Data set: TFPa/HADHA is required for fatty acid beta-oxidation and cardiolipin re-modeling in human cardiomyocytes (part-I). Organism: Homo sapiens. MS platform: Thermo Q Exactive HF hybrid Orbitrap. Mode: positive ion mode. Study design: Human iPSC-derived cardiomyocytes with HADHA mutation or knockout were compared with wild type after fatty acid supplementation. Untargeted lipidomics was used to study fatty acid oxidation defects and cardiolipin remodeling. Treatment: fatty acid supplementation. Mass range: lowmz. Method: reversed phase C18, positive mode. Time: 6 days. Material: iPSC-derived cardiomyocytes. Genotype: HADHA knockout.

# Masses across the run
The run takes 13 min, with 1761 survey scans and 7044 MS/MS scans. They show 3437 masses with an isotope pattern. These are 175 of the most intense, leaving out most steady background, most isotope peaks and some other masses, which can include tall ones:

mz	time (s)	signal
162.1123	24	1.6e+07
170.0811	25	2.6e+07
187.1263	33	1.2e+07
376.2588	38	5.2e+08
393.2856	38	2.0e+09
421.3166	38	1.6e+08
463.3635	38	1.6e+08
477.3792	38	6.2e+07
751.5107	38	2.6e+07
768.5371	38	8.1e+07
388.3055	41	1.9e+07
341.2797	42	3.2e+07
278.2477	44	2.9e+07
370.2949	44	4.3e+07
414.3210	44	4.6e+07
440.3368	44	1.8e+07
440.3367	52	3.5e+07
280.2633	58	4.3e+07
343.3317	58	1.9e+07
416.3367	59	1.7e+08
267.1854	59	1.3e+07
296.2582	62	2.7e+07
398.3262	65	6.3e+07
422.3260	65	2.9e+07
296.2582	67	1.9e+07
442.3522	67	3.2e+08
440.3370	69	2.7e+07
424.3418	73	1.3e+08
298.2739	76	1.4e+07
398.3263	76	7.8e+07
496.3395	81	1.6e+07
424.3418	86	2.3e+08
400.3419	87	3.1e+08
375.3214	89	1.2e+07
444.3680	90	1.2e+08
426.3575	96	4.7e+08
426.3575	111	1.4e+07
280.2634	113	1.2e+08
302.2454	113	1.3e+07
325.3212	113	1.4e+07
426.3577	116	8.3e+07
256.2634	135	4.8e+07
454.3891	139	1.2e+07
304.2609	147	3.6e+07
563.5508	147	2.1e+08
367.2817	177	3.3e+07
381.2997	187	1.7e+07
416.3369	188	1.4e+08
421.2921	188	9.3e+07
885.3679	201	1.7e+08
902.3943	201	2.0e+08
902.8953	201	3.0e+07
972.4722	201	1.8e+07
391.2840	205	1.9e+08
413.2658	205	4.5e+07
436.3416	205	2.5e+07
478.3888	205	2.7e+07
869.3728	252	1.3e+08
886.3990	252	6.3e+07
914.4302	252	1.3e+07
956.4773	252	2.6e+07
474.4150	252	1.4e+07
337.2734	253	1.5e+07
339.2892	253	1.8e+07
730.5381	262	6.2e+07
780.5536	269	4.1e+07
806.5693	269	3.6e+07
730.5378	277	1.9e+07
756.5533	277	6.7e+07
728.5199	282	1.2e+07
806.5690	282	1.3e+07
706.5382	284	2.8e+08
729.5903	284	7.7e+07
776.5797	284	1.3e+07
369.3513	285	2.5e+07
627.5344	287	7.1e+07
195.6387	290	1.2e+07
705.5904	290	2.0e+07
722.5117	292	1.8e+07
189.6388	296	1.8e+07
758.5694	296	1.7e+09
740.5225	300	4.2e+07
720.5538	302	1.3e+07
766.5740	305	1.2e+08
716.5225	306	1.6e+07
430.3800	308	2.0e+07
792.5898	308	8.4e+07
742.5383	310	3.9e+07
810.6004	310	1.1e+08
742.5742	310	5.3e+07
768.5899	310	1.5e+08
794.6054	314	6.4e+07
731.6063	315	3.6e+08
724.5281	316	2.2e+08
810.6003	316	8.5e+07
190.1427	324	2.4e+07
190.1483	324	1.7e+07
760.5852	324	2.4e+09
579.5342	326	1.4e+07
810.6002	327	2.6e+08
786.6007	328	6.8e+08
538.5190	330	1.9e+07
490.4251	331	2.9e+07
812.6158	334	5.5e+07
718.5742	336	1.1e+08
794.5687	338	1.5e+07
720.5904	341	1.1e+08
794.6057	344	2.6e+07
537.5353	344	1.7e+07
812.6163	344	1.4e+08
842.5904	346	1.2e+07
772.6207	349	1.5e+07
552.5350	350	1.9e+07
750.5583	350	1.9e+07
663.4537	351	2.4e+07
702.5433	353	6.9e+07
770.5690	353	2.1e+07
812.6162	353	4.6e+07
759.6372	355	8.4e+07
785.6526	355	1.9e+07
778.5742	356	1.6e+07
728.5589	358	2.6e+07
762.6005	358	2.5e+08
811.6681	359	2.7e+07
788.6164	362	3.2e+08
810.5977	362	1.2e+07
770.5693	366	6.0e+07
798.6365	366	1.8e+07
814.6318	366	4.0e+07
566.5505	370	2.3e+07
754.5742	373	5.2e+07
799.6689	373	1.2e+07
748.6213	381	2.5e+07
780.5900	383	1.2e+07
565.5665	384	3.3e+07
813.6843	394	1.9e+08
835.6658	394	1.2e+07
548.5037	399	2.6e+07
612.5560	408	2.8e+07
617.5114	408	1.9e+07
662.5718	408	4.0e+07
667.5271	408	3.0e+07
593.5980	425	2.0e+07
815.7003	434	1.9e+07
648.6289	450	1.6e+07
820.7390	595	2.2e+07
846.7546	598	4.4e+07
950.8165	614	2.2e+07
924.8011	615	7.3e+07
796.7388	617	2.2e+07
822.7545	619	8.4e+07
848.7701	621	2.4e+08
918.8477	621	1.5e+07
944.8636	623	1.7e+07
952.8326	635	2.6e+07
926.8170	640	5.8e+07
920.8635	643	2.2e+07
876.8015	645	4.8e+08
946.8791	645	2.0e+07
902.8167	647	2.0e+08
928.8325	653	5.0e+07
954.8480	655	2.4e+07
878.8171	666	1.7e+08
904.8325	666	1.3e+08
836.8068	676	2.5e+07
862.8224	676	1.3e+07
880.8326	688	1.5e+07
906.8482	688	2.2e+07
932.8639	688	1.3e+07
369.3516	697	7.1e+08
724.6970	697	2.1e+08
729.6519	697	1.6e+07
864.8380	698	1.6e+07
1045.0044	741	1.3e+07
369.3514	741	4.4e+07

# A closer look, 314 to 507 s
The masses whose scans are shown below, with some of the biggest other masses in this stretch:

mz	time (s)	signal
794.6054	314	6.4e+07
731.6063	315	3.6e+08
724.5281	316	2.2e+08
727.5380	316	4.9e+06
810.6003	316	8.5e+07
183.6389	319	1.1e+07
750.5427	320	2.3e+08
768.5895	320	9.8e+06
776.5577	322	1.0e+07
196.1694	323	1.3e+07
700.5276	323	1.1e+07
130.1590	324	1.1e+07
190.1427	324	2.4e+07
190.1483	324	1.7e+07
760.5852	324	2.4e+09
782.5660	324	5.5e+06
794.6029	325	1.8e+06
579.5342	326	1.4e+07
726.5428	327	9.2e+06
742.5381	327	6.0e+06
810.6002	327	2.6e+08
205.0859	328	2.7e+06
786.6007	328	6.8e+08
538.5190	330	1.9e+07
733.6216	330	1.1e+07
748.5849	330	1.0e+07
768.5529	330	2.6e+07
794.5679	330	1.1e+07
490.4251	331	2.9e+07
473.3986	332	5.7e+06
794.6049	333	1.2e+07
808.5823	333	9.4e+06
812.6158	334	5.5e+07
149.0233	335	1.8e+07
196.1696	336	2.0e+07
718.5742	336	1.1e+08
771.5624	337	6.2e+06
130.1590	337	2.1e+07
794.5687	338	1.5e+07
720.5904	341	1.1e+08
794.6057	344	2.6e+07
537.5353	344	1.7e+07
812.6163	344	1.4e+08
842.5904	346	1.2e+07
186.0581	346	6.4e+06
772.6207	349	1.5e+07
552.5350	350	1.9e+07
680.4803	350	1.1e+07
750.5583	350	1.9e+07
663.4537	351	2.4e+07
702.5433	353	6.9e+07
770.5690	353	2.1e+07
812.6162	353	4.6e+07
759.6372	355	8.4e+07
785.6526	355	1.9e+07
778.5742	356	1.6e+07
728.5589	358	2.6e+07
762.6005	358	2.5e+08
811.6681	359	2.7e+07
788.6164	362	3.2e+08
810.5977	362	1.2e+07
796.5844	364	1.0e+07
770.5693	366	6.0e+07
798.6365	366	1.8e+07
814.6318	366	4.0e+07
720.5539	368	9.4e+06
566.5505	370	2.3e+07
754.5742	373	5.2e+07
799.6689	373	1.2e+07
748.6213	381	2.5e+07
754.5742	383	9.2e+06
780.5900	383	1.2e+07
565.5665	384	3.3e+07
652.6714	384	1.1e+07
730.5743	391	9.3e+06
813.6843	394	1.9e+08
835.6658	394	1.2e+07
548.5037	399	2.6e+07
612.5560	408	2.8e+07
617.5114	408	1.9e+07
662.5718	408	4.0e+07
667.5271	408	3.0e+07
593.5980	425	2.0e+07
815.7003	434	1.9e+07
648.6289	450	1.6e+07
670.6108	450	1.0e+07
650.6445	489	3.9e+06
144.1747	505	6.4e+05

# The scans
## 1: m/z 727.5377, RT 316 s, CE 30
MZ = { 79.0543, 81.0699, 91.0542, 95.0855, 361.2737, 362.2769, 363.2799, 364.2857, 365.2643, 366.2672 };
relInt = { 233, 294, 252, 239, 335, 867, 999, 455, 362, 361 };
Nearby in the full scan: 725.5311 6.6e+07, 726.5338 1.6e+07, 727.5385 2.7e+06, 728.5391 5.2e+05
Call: Candidate ion formulas, none certain: C40H76N2O7P+ 0.25. Fragments with one fitting formula: 95.0855 C7H11+, 91.0542 C7H7+, 81.0699 C6H9+, 79.0543 C6H7+.

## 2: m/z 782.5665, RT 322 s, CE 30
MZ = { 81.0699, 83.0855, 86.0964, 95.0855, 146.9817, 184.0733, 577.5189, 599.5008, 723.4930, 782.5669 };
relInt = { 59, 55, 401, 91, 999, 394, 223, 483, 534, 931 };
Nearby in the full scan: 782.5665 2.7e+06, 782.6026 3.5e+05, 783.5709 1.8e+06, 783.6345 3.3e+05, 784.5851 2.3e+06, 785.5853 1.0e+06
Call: Lipid PC 34:1 (C42H82NO8P, [M+Na]+); chains and positions are not fixed. Estimated probability 0.94.
Peaks:
  m/z 782.5669 C42H82NNaO8P+ (precursor)
  m/z 723.4930 C39H73NaO8P+ loss of C3H9N
  m/z 599.5008 C37H68NaO4+ loss of C5H14NO4P
  m/z 577.5189 C37H69O4+
  m/z 146.9817 C2H5NaO4P+
  m/z 95.0855 C7H11+
  m/z 86.0964 C5H12N+
  m/z 83.0855 C6H11+
  m/z 81.0699 C6H9+

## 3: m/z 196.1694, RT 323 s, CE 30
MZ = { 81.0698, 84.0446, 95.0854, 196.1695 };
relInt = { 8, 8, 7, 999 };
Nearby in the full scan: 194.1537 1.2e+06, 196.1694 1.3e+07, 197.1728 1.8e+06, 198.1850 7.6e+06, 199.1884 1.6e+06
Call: Composition C12H22NO+; not identified further. Estimated probability 1.00.
Peaks:
  m/z 196.1695 C12H22NO+ (precursor)
  m/z 95.0854 C7H11+ loss of C5H11NO
  m/z 84.0446 C4H6NO+ loss of C8H16
  m/z 81.0698 C6H9+ loss of C6H13NO

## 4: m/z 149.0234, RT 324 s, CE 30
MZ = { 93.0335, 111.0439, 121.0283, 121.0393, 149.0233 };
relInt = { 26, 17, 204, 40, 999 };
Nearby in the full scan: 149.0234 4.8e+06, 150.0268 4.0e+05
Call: Composition C8H5O3+; not identified further. Estimated probability 1.00.
Peaks:
  m/z 149.0233 C8H5O3+ (precursor)
  m/z 121.0283 C7H5O2+ loss of CO
  m/z 93.0335 C6H5O+ loss of C2O2

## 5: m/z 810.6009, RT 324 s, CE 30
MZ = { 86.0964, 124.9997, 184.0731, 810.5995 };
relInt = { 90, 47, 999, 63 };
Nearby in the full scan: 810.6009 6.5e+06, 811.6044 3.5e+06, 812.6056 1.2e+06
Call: Ion C46H85NO8P+, likely [M+H]+ of C46H84NO8P; structure open. Estimated probability 0.93. Likely class: Glycerophospholipids.
Peaks:
  m/z 810.5995 C46H85NO8P+ (precursor)
  m/z 184.0731 C5H15NO4P+
  m/z 124.9997 C2H6O4P+
  m/z 86.0964 C5H12N+

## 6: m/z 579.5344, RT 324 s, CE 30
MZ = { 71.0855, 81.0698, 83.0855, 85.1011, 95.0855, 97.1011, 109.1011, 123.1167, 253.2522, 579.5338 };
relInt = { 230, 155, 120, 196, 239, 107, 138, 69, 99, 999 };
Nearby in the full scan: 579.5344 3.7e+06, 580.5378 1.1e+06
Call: Composition C37H71O4+; not identified further. Estimated probability 0.99. Likely class: Glycerolipids.
Peaks:
  m/z 579.5338 C37H71O4+ (precursor)
  m/z 253.2522 C17H33O+
  m/z 123.1167 C9H15+
  m/z 109.1011 C8H13+
  m/z 97.1011 C7H13+
  m/z 95.0855 C7H11+
  m/z 85.1011 C6H13+
  m/z 83.0855 C6H11+
  m/z 81.0698 C6H9+
  m/z 71.0855 C5H11+

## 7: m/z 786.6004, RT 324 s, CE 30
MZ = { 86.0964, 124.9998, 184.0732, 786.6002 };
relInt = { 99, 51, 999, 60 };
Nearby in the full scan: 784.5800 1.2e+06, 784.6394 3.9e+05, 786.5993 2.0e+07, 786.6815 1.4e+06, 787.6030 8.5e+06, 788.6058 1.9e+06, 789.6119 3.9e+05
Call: Composition C44H85NO8P+; not identified further. Estimated probability 1.00. Likely class: Glycerophospholipids.
Peaks:
  m/z 786.6002 C44H85NO8P+ (precursor)
  m/z 184.0732 C5H15NO4P+
  m/z 124.9998 C2H6O4P+
  m/z 86.0964 C5H12N+

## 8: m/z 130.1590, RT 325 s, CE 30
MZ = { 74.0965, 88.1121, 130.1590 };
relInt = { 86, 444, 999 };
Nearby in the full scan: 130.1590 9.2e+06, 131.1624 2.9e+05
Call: Composition C8H20N+; not identified further. Estimated probability 1.00. Likely class: Organonitrogen compounds.
Peaks:
  m/z 130.1590 C8H20N+ (precursor)
  m/z 88.1121 C5H14N+ loss of C3H6
  m/z 74.0965 C4H12N+ loss of C4H8

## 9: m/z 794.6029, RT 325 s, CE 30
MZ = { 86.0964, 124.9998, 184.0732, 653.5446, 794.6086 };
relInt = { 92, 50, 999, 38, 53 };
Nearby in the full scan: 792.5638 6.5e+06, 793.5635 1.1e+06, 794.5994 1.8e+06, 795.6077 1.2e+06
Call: [M+H]+ of PC O-38:5, C46H84NO7P (rule-based lipid annotation). Sum composition; the individual chains are not resolved.
Peaks:
  m/z 794.6086 C46H85NO7P+ (precursor)
  m/z 184.0732 C5H15NO4P+
  m/z 124.9998 C2H6O4P+
  m/z 86.0964 C5H12N+

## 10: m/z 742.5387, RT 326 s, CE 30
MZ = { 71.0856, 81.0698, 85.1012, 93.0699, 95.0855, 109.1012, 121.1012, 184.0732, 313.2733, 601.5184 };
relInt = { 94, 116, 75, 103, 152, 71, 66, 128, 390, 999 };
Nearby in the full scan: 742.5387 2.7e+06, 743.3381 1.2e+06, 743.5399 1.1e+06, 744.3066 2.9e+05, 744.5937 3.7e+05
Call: Composition C41H77NO8P+; not identified further. Estimated probability 1.00. Likely class: Glycerophospholipids.
Peaks:
  m/z 601.5184 C39H69O4+ loss of C2H8NO4P
  m/z 313.2733 C19H37O3+
  m/z 184.0732 C5H15NO4P+
  m/z 121.1012 C9H13+
  m/z 109.1012 C8H13+
  m/z 95.0855 C7H11+
  m/z 93.0699 C7H9+
  m/z 85.1012 C6H13+
  m/z 81.0698 C6H9+
  m/z 71.0856 C5H11+

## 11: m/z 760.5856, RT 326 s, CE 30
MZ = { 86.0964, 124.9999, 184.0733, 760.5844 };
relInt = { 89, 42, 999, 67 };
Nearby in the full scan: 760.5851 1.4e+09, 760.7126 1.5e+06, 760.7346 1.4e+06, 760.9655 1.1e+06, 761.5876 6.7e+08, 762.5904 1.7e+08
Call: Elutes with scan 2, and together they fit one molecule, C42H82NO8P, as [M+Na]+ there and [M+H]+ here. So this ion is probably C42H83NO8P+.
Peaks:
  m/z 760.5844 C42H83NO8P+ (precursor)
  m/z 184.0733 C5H15NO4P+
  m/z 124.9999 C2H6O4P+
  m/z 86.0964 C5H12N+

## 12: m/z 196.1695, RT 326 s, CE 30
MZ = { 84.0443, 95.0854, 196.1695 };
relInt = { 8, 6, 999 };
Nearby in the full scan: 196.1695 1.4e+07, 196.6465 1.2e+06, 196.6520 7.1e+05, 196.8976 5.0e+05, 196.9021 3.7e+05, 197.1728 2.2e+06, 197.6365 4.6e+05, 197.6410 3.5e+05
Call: Composition C12H22NO+; not identified further. Estimated probability 0.99.
Peaks:
  m/z 196.1695 C12H22NO+ (precursor)
  m/z 95.0854 C7H11+ loss of C5H11NO
  m/z 84.0443 C4H6NO+ loss of C8H16

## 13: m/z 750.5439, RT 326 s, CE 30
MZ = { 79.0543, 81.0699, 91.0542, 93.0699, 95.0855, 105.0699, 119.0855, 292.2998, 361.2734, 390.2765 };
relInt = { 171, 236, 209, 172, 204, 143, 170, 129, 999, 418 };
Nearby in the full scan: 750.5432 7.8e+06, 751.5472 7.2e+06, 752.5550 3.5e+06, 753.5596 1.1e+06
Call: Lipid PE O-38:6 (C43H76NO7P, [M+H]+), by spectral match. Class: ether phosphatidylethanolamine.
Peaks:
  m/z 390.2765 C20H41NO4P+
  m/z 361.2734 C23H37O3+
  m/z 292.2998 C20H38N+
  m/z 119.0855 C9H11+
  m/z 105.0699 C8H9+
  m/z 95.0855 C7H11+
  m/z 93.0699 C7H9+
  m/z 91.0542 C7H7+
  m/z 81.0699 C6H9+
  m/z 79.0543 C6H7+

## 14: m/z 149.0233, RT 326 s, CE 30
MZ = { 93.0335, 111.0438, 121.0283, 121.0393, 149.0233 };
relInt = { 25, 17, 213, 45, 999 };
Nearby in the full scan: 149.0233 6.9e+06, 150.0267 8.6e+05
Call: Composition C8H5O3+; not identified further. Estimated probability 1.00.
Peaks:
  m/z 149.0233 C8H5O3+ (precursor)
  m/z 121.0283 C7H5O2+ loss of CO
  m/z 93.0335 C6H5O+ loss of C2O2

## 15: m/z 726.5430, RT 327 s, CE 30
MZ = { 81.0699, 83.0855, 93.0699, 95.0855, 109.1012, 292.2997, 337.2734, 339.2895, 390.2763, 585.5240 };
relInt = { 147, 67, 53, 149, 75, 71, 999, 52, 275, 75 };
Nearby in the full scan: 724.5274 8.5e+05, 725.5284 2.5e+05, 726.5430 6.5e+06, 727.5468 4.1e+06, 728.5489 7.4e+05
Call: Ion C41H77NO7P+, likely [M+H]+ of C41H76NO7P; structure open. Estimated probability 1.00. Likely class: Glycerophospholipids.
Peaks:
  m/z 585.5240 C39H69O3+ loss of C2H8NO4P
  m/z 390.2763 C20H41NO4P+
  m/z 339.2895 C21H39O3+
  m/z 337.2734 C21H37O3+
  m/z 292.2997 C20H38N+
  m/z 109.1012 C8H13+
  m/z 95.0855 C7H11+
  m/z 93.0699 C7H9+
  m/z 83.0855 C6H11+
  m/z 81.0699 C6H9+

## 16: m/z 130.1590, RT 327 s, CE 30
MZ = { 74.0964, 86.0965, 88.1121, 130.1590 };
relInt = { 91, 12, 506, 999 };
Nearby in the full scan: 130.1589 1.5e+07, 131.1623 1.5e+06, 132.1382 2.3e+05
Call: Composition C8H20N+; not identified further. Estimated probability 1.00. Likely class: Organonitrogen compounds.
Peaks:
  m/z 130.1590 C8H20N+ (precursor)
  m/z 88.1121 C5H14N+ loss of C3H6
  m/z 74.0964 C4H12N+ loss of C4H8

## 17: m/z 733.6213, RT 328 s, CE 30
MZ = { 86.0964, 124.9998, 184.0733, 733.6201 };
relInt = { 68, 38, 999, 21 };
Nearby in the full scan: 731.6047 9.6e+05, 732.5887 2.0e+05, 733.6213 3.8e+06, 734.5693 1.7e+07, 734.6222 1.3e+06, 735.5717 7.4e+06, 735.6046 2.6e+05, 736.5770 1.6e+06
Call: Level 3: SM 36:0;O2 | C41H85N2O6P | [M+H]+. Sum composition; the individual chains are not resolved.
Peaks:
  m/z 733.6201 C41H86N2O6P+ (precursor)
  m/z 184.0733 C5H15NO4P+
  m/z 86.0964 C5H12N+

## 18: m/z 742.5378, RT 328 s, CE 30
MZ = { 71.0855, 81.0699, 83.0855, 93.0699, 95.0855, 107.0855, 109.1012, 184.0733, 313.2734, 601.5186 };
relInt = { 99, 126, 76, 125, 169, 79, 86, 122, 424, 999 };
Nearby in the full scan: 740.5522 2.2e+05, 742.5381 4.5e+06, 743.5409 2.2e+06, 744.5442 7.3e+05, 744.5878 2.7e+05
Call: Composition C41H77NO8P+; not identified further. Estimated probability 1.00. Likely class: Glycerophospholipids.
Peaks:
  m/z 601.5186 C39H69O4+ loss of C2H8NO4P
  m/z 313.2734 C19H37O3+
  m/z 184.0733 C5H15NO4P+
  m/z 109.1012 C8H13+
  m/z 107.0855 C8H11+
  m/z 95.0855 C7H11+
  m/z 93.0699 C7H9+
  m/z 83.0855 C6H11+
  m/z 81.0699 C6H9+
  m/z 71.0855 C5H11+

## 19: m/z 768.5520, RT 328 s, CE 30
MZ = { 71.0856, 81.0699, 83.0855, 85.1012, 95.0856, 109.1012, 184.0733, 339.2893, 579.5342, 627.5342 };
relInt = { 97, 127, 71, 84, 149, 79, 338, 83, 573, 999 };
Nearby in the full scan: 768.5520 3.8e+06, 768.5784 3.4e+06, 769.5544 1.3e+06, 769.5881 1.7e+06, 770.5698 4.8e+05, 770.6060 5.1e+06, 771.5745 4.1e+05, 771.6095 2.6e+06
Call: Composition C43H79NO8P+; not identified further. Estimated probability 0.91. Likely class: Glycerophospholipids.
Peaks:
  m/z 627.5342 C41H71O4+ loss of C2H8NO4P
  m/z 579.5342 C37H71O4+ loss of C6H8NO4P
  m/z 339.2893 C21H39O3+
  m/z 184.0733 C5H15NO4P+
  m/z 109.1012 C8H13+
  m/z 95.0856 C7H11+
  m/z 85.1012 C6H13+
  m/z 83.0855 C6H11+
  m/z 81.0699 C6H9+
  m/z 71.0856 C5H11+

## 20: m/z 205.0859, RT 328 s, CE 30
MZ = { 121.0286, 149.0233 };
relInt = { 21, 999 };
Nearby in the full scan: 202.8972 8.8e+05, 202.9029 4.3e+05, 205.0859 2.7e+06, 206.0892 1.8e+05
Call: Composition C12H13O3+; not identified further. Estimated probability 0.99.
Peaks:
  m/z 149.0233 C8H5O3+ loss of C4H8

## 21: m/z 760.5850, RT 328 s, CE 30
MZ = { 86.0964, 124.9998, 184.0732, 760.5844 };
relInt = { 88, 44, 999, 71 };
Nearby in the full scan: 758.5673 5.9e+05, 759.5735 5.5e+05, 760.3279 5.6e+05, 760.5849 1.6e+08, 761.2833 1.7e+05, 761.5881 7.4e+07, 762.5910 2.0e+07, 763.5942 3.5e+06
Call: Appears at about the same time as scan 2, and together they fit one molecule, C42H82NO8P, as [M+Na]+ there and [M+H]+ here. That would make the ion C42H83NO8P+.
Peaks:
  m/z 760.5844 C42H83NO8P+ (precursor)
  m/z 184.0732 C5H15NO4P+
  m/z 124.9998 C2H6O4P+
  m/z 86.0964 C5H12N+

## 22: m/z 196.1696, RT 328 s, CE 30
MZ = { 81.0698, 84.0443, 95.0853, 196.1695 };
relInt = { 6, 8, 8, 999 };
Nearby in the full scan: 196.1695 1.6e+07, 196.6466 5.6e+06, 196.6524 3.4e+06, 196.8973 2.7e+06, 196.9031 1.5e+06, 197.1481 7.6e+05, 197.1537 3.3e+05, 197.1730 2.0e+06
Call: Composition C12H22NO+; not identified further. Estimated probability 1.00.
Peaks:
  m/z 196.1695 C12H22NO+ (precursor)
  m/z 95.0853 C7H11+ loss of C5H11NO
  m/z 84.0443 C4H6NO+ loss of C8H16
  m/z 81.0698 C6H9+ loss of C6H13NO

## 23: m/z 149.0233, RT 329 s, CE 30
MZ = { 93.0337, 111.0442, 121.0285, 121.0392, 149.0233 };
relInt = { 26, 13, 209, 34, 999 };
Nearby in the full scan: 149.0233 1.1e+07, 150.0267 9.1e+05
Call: Composition C8H5O3+; not identified further. Estimated probability 1.00.
Peaks:
  m/z 149.0233 C8H5O3+ (precursor)
  m/z 121.0285 C7H5O2+ loss of CO
  m/z 93.0337 C6H5O+ loss of C2O2

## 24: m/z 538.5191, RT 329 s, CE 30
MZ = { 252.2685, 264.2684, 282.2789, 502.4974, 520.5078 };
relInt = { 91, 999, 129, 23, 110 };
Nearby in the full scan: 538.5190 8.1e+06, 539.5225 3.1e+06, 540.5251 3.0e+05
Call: Level 3: Cer 18:1;O2/16:0 | C34H67NO3 | [M+H]+.
Peaks:
  m/z 520.5078 C34H66NO2+ loss of H2O
  m/z 282.2789 C18H36NO+
  m/z 264.2684 C18H34N+
  m/z 252.2685 C17H34N+

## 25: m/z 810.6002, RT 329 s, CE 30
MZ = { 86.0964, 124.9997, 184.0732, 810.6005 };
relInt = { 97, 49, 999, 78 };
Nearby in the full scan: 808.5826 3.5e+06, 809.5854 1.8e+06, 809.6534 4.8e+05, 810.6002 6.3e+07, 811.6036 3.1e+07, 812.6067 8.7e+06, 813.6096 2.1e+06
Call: Ion C46H85NO8P+, likely [M+H]+ of C46H84NO8P; structure open. Estimated probability 0.93. Likely class: Glycerophospholipids.
Peaks:
  m/z 810.6005 C46H85NO8P+ (precursor)
  m/z 184.0732 C5H15NO4P+
  m/z 124.9997 C2H6O4P+
  m/z 86.0964 C5H12N+

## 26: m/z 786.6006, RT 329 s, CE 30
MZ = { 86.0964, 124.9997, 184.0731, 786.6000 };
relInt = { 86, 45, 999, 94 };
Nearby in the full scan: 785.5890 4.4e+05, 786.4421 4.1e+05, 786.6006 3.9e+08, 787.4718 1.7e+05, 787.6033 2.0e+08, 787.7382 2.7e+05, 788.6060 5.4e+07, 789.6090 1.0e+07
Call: Composition C44H85NO8P+; not identified further. Estimated probability 1.00. Likely class: Glycerophospholipids.
Peaks:
  m/z 786.6000 C44H85NO8P+ (precursor)
  m/z 184.0731 C5H15NO4P+
  m/z 124.9997 C2H6O4P+
  m/z 86.0964 C5H12N+

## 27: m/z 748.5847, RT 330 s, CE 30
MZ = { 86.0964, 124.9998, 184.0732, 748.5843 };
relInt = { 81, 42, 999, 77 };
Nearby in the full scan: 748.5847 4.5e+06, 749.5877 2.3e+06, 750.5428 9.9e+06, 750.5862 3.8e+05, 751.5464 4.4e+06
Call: Ion C41H83NO8P+, likely [M+H]+ of C41H82NO8P; structure open. Estimated probability 0.99. Likely class: Glycerophospholipids.
Peaks:
  m/z 748.5843 C41H83NO8P+ (precursor)
  m/z 184.0732 C5H15NO4P+
  m/z 124.9998 C2H6O4P+
  m/z 86.0964 C5H12N+

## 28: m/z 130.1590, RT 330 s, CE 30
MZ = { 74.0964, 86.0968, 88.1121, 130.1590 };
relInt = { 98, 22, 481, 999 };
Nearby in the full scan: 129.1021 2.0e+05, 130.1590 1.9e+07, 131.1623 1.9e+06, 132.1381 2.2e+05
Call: Composition C8H20N+; not identified further. Estimated probability 1.00. Likely class: Organonitrogen compounds.
Peaks:
  m/z 130.1590 C8H20N+ (precursor)
  m/z 88.1121 C5H14N+ loss of C3H6
  m/z 86.0968 C5H12N+ loss of C3H8
  m/z 74.0964 C4H12N+ loss of C4H8

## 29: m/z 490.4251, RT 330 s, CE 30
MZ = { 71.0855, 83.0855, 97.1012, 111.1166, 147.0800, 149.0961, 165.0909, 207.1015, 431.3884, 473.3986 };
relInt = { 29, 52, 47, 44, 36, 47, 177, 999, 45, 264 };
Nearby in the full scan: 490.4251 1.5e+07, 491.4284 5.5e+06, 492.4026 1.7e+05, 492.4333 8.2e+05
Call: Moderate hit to alpha-TOCHOPHERYL ACETATE, CC(=O)Oc1c(C)c(C)c2c(c1C)CCC(C)(CCCC(C)CCCC(C)CCCC(C)C)O2; C31H52O3 as [M+NH4]+. The formula is firmer than the structure. Chain, branch and double-bond positions are not determined. Compound class: Lipids and lipid-like molecules > Prenol lipids.
Peaks:
  m/z 431.3884 C29H51O2+ loss of C2H5NO
  m/z 207.1015 C12H15O3+
  m/z 165.0909 C10H13O2+
  m/z 149.0961 C10H13O+
  m/z 147.0800 C10H11O+
  m/z 111.1166 C8H15+
  m/z 97.1012 C7H13+
  m/z 83.0855 C6H11+
  m/z 71.0855 C5H11+

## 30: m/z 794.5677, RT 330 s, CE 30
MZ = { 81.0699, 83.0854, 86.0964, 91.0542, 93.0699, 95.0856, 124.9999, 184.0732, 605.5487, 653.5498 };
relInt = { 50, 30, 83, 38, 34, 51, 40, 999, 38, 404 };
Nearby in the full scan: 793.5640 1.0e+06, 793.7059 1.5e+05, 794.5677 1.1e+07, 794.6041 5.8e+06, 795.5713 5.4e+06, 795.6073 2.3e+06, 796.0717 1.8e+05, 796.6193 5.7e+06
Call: Composition C45H81NO8P+; not identified further. Estimated probability 0.95. Likely class: Glycerophospholipids.
Peaks:
  m/z 653.5498 C43H73O4+ loss of C2H8NO4P
  m/z 184.0732 C5H15NO4P+
  m/z 124.9999 C2H6O4P+
  m/z 95.0856 C7H11+
  m/z 86.0964 C5H12N+
  m/z 81.0699 C6H9+

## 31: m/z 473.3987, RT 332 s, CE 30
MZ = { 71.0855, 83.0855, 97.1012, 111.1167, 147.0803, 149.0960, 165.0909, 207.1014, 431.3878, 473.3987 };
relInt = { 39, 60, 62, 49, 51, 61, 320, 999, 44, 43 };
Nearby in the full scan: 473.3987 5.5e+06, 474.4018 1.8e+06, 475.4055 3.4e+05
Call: Comes out with scan 29, and the two masses fit one molecule, C31H52O3, as [M+NH4]+ there and [M+H]+ here. [M+H]+, C31H52O3, CC(=O)Oc1c(C)c(C)c2c(c1C)CCC(C)(CCCC(C)CCCC(C)CCCC(C)C)O2, alpha-TOCHOPHERYL ACETATE [level 2] Chain, branch and double-bond positions are not determined. (Lipids and lipid-like molecules > Prenol lipids).
Peaks:
  m/z 473.3987 C31H53O3+ (precursor)
  m/z 431.3878 C29H51O2+ loss of C2H2O
  m/z 207.1014 C12H15O3+
  m/z 165.0909 C10H13O2+
  m/z 149.0960 C10H13O+
  m/z 147.0803 C10H11O+
  m/z 111.1167 C8H15+
  m/z 97.1012 C7H13+
  m/z 83.0855 C6H11+

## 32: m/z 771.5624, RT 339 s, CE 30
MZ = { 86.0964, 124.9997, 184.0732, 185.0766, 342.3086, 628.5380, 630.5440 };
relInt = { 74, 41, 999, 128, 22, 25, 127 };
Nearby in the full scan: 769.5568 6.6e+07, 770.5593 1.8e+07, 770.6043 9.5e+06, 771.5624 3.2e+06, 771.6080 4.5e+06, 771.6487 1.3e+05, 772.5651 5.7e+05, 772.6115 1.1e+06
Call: Best ion formula, uncertain: C42H80N2O8P+. Estimated probability 0.79. The spectrum may be mixed.
Peaks:
  m/z 630.5440 C40H72NO4+ loss of C2H8NO4P
  m/z 184.0732 C5H15NO4P+
  m/z 124.9997 C2H6O4P+
  m/z 86.0964 C5H12N+

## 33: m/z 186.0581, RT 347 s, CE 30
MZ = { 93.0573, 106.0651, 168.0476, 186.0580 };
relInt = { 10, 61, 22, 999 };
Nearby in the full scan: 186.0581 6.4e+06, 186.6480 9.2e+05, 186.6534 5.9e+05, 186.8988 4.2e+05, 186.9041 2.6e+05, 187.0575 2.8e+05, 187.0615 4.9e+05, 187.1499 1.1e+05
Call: Best ion formula, uncertain: C8H12NO2S+. The call may need more than this one scan. Estimated probability 0.82.
Peaks:
  m/z 186.0580 C8H12NO2S+ (precursor)
  m/z 168.0476 C8H10NOS+ loss of H2O
  m/z 106.0651 C7H8N+ loss of CH4O2S
  m/z 93.0573 C6H7N+•

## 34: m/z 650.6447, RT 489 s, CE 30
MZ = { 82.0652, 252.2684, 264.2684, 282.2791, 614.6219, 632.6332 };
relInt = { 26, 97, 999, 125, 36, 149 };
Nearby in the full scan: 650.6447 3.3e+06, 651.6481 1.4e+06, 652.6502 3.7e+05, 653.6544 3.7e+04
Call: Level 3: Cer 18:1;O2/24:0 | C42H83NO3 | [M+H]+.
Peaks:
  m/z 632.6332 C42H82NO2+ loss of H2O
  m/z 282.2791 C18H36NO+
  m/z 264.2684 C18H34N+
  m/z 252.2684 C17H34N+

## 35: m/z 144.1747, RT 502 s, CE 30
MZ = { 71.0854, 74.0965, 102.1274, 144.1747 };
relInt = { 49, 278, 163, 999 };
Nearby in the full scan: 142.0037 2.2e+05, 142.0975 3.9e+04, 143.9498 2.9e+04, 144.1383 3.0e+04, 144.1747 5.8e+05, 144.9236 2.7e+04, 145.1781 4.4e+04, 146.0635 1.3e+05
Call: Ion C9H22N+, likely [M+H]+ of C9H21N; structure open. Estimated probability 0.98. Likely class: Organonitrogen compounds.
Peaks:
  m/z 144.1747 C9H22N+ (precursor)
  m/z 102.1274 C6H16N+ loss of C3H6
  m/z 74.0965 C4H12N+ loss of C5H10
  m/z 71.0854 C5H11+ loss of C4H11N

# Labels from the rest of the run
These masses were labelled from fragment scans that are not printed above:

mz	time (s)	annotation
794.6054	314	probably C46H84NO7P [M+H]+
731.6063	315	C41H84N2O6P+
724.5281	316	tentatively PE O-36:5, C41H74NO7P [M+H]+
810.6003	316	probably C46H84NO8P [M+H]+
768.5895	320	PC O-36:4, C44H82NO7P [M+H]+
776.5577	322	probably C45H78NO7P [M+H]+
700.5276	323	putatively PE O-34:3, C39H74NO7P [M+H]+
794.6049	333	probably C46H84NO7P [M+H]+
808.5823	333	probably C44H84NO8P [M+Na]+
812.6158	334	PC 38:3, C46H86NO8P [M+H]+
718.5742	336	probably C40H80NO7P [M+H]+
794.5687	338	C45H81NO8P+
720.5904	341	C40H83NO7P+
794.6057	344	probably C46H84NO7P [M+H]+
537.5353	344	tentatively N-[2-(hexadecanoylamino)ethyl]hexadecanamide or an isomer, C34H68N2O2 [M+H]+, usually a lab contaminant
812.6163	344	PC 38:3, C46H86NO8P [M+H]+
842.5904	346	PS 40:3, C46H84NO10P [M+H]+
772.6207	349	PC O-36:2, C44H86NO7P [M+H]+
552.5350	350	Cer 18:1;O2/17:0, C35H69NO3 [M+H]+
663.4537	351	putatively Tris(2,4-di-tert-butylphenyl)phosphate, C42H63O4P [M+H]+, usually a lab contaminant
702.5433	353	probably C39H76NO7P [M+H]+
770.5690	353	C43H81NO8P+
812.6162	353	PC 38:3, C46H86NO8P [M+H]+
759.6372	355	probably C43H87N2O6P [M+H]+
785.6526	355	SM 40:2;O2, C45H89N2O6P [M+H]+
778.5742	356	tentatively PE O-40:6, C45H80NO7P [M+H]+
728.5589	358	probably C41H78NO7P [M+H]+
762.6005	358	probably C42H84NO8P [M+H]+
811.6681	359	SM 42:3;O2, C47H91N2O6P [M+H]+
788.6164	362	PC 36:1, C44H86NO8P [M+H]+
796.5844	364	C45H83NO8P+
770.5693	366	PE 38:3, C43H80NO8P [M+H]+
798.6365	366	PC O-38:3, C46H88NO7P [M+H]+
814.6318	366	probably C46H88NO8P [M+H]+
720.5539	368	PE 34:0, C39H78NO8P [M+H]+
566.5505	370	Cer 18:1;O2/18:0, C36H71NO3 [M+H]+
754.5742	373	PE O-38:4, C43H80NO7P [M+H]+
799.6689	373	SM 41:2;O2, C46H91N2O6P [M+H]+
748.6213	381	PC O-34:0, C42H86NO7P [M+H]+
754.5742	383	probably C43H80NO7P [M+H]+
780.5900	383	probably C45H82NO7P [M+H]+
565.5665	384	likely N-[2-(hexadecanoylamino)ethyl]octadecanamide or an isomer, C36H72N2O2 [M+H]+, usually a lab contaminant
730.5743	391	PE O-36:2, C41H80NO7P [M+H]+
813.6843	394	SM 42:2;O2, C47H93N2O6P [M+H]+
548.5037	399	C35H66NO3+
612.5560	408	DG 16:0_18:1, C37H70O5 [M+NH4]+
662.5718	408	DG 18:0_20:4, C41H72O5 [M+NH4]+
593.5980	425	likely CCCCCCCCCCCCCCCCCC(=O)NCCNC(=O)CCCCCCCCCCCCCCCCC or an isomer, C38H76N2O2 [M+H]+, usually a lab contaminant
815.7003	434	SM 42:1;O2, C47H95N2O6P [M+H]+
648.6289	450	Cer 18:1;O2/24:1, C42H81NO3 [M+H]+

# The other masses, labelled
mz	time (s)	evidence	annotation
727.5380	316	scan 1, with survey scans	probably an isotope peak of 724.5281
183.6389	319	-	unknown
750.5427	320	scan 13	putatively PE O-38:6, C43H76NO7P [M+H]+
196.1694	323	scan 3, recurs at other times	C12H22NO+ (perhaps background, or a peak's tail)
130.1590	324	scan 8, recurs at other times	C8H20N+ (perhaps background, or a peak's tail)
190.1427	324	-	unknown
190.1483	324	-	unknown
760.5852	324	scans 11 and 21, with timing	probably [M+H]+ of the molecule that gives 782.5660 (PC 34:1)
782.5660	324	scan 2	PC 34:1, C42H82NO8P [M+Na]+
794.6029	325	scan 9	PC O-38:5, C46H84NO7P [M+H]+
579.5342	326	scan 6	C37H71O4+
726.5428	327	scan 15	probably C41H76NO7P [M+H]+
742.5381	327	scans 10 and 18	C41H77NO8P+
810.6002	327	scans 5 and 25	probably C46H84NO8P [M+H]+
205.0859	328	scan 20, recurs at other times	C12H13O3+ (perhaps background, or a peak's tail)
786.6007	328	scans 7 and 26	C44H85NO8P+
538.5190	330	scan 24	Cer 18:1;O2/16:0, C34H67NO3 [M+H]+
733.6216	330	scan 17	SM 36:0;O2, C41H85N2O6P [M+H]+
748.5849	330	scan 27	probably C41H82NO8P [M+H]+
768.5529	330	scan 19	C43H79NO8P+
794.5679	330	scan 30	C45H81NO8P+
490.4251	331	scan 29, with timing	probably [M+NH4]+ of the molecule that gives 473.3986 (putatively alpha-TOCHOPHERYL ACETATE or an isomer)
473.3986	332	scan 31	putatively alpha-TOCHOPHERYL ACETATE or an isomer, C31H52O3 [M+H]+
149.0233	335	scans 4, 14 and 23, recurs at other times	C8H5O3+ (perhaps background, or a peak's tail)
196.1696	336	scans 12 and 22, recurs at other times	C12H22NO+ (perhaps background, or a peak's tail)
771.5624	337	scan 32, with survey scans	probably an isotope peak of 768.5538, and not the ion that its scan alone suggests
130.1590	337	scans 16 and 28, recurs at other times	C8H20N+ (perhaps background, or a peak's tail)
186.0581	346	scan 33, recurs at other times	tentatively C8H12NO2S+ (perhaps background, or a peak's tail)
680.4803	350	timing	probably [M+NH4]+ of the molecule that gives 663.4537 (putatively Tris(2,4-di-tert-butylphenyl)phosphate), usually a lab contaminant
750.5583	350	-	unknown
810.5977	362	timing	probably [M+Na]+ of the molecule that gives 788.6164 (PC 36:1)
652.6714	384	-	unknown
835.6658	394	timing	probably [M+Na]+ of the molecule that gives 813.6843 (SM 42:2;O2)
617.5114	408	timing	probably [M+Na]+ of the molecule that gives 612.5560 (DG 16:0_18:1)
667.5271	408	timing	probably [M+Na]+ of the molecule that gives 662.5718 (DG 18:0_20:4)
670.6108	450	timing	probably [M+Na]+ of the molecule that gives 648.6289 (Cer 18:1;O2/24:1)
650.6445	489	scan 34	Cer 18:1;O2/24:0, C42H83NO3 [M+H]+
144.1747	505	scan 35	probably C9H21N [M+H]+

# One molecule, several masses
- At 324 s, 2 masses probably come from one molecule, PC 34:1 (C42H82NO8P): 782.5660 [M+Na]+ and 760.5852 [M+H]+.
- At 332 s, 2 masses probably come from one molecule, putatively alpha-TOCHOPHERYL ACETATE or an isomer (C31H52O3): 473.3986 [M+H]+ and 490.4251 [M+NH4]+.
- At 351 s, 2 masses probably come from one molecule, putatively Tris(2,4-di-tert-butylphenyl)phosphate (C42H63O4P), usually a lab contaminant: 663.4537 [M+H]+ and 680.4803 [M+NH4]+.
- At 362 s, 2 masses probably come from one molecule, PC 36:1 (C44H86NO8P): 788.6164 [M+H]+ and 810.5977 [M+Na]+.
- At 394 s, 2 masses probably come from one molecule, SM 42:2;O2 (C47H93N2O6P): 813.6843 [M+H]+ and 835.6658 [M+Na]+.
- At 408 s, 2 masses probably come from one molecule, DG 18:0_20:4 (C41H72O5): 662.5718 [M+NH4]+ and 667.5271 [M+Na]+.
- At 408 s, 2 masses probably come from one molecule, DG 16:0_18:1 (C37H70O5): 612.5560 [M+NH4]+ and 617.5114 [M+Na]+.
- At 450 s, 2 masses probably come from one molecule, Cer 18:1;O2/24:1 (C42H81NO3): 648.6289 [M+H]+ and 670.6108 [M+Na]+.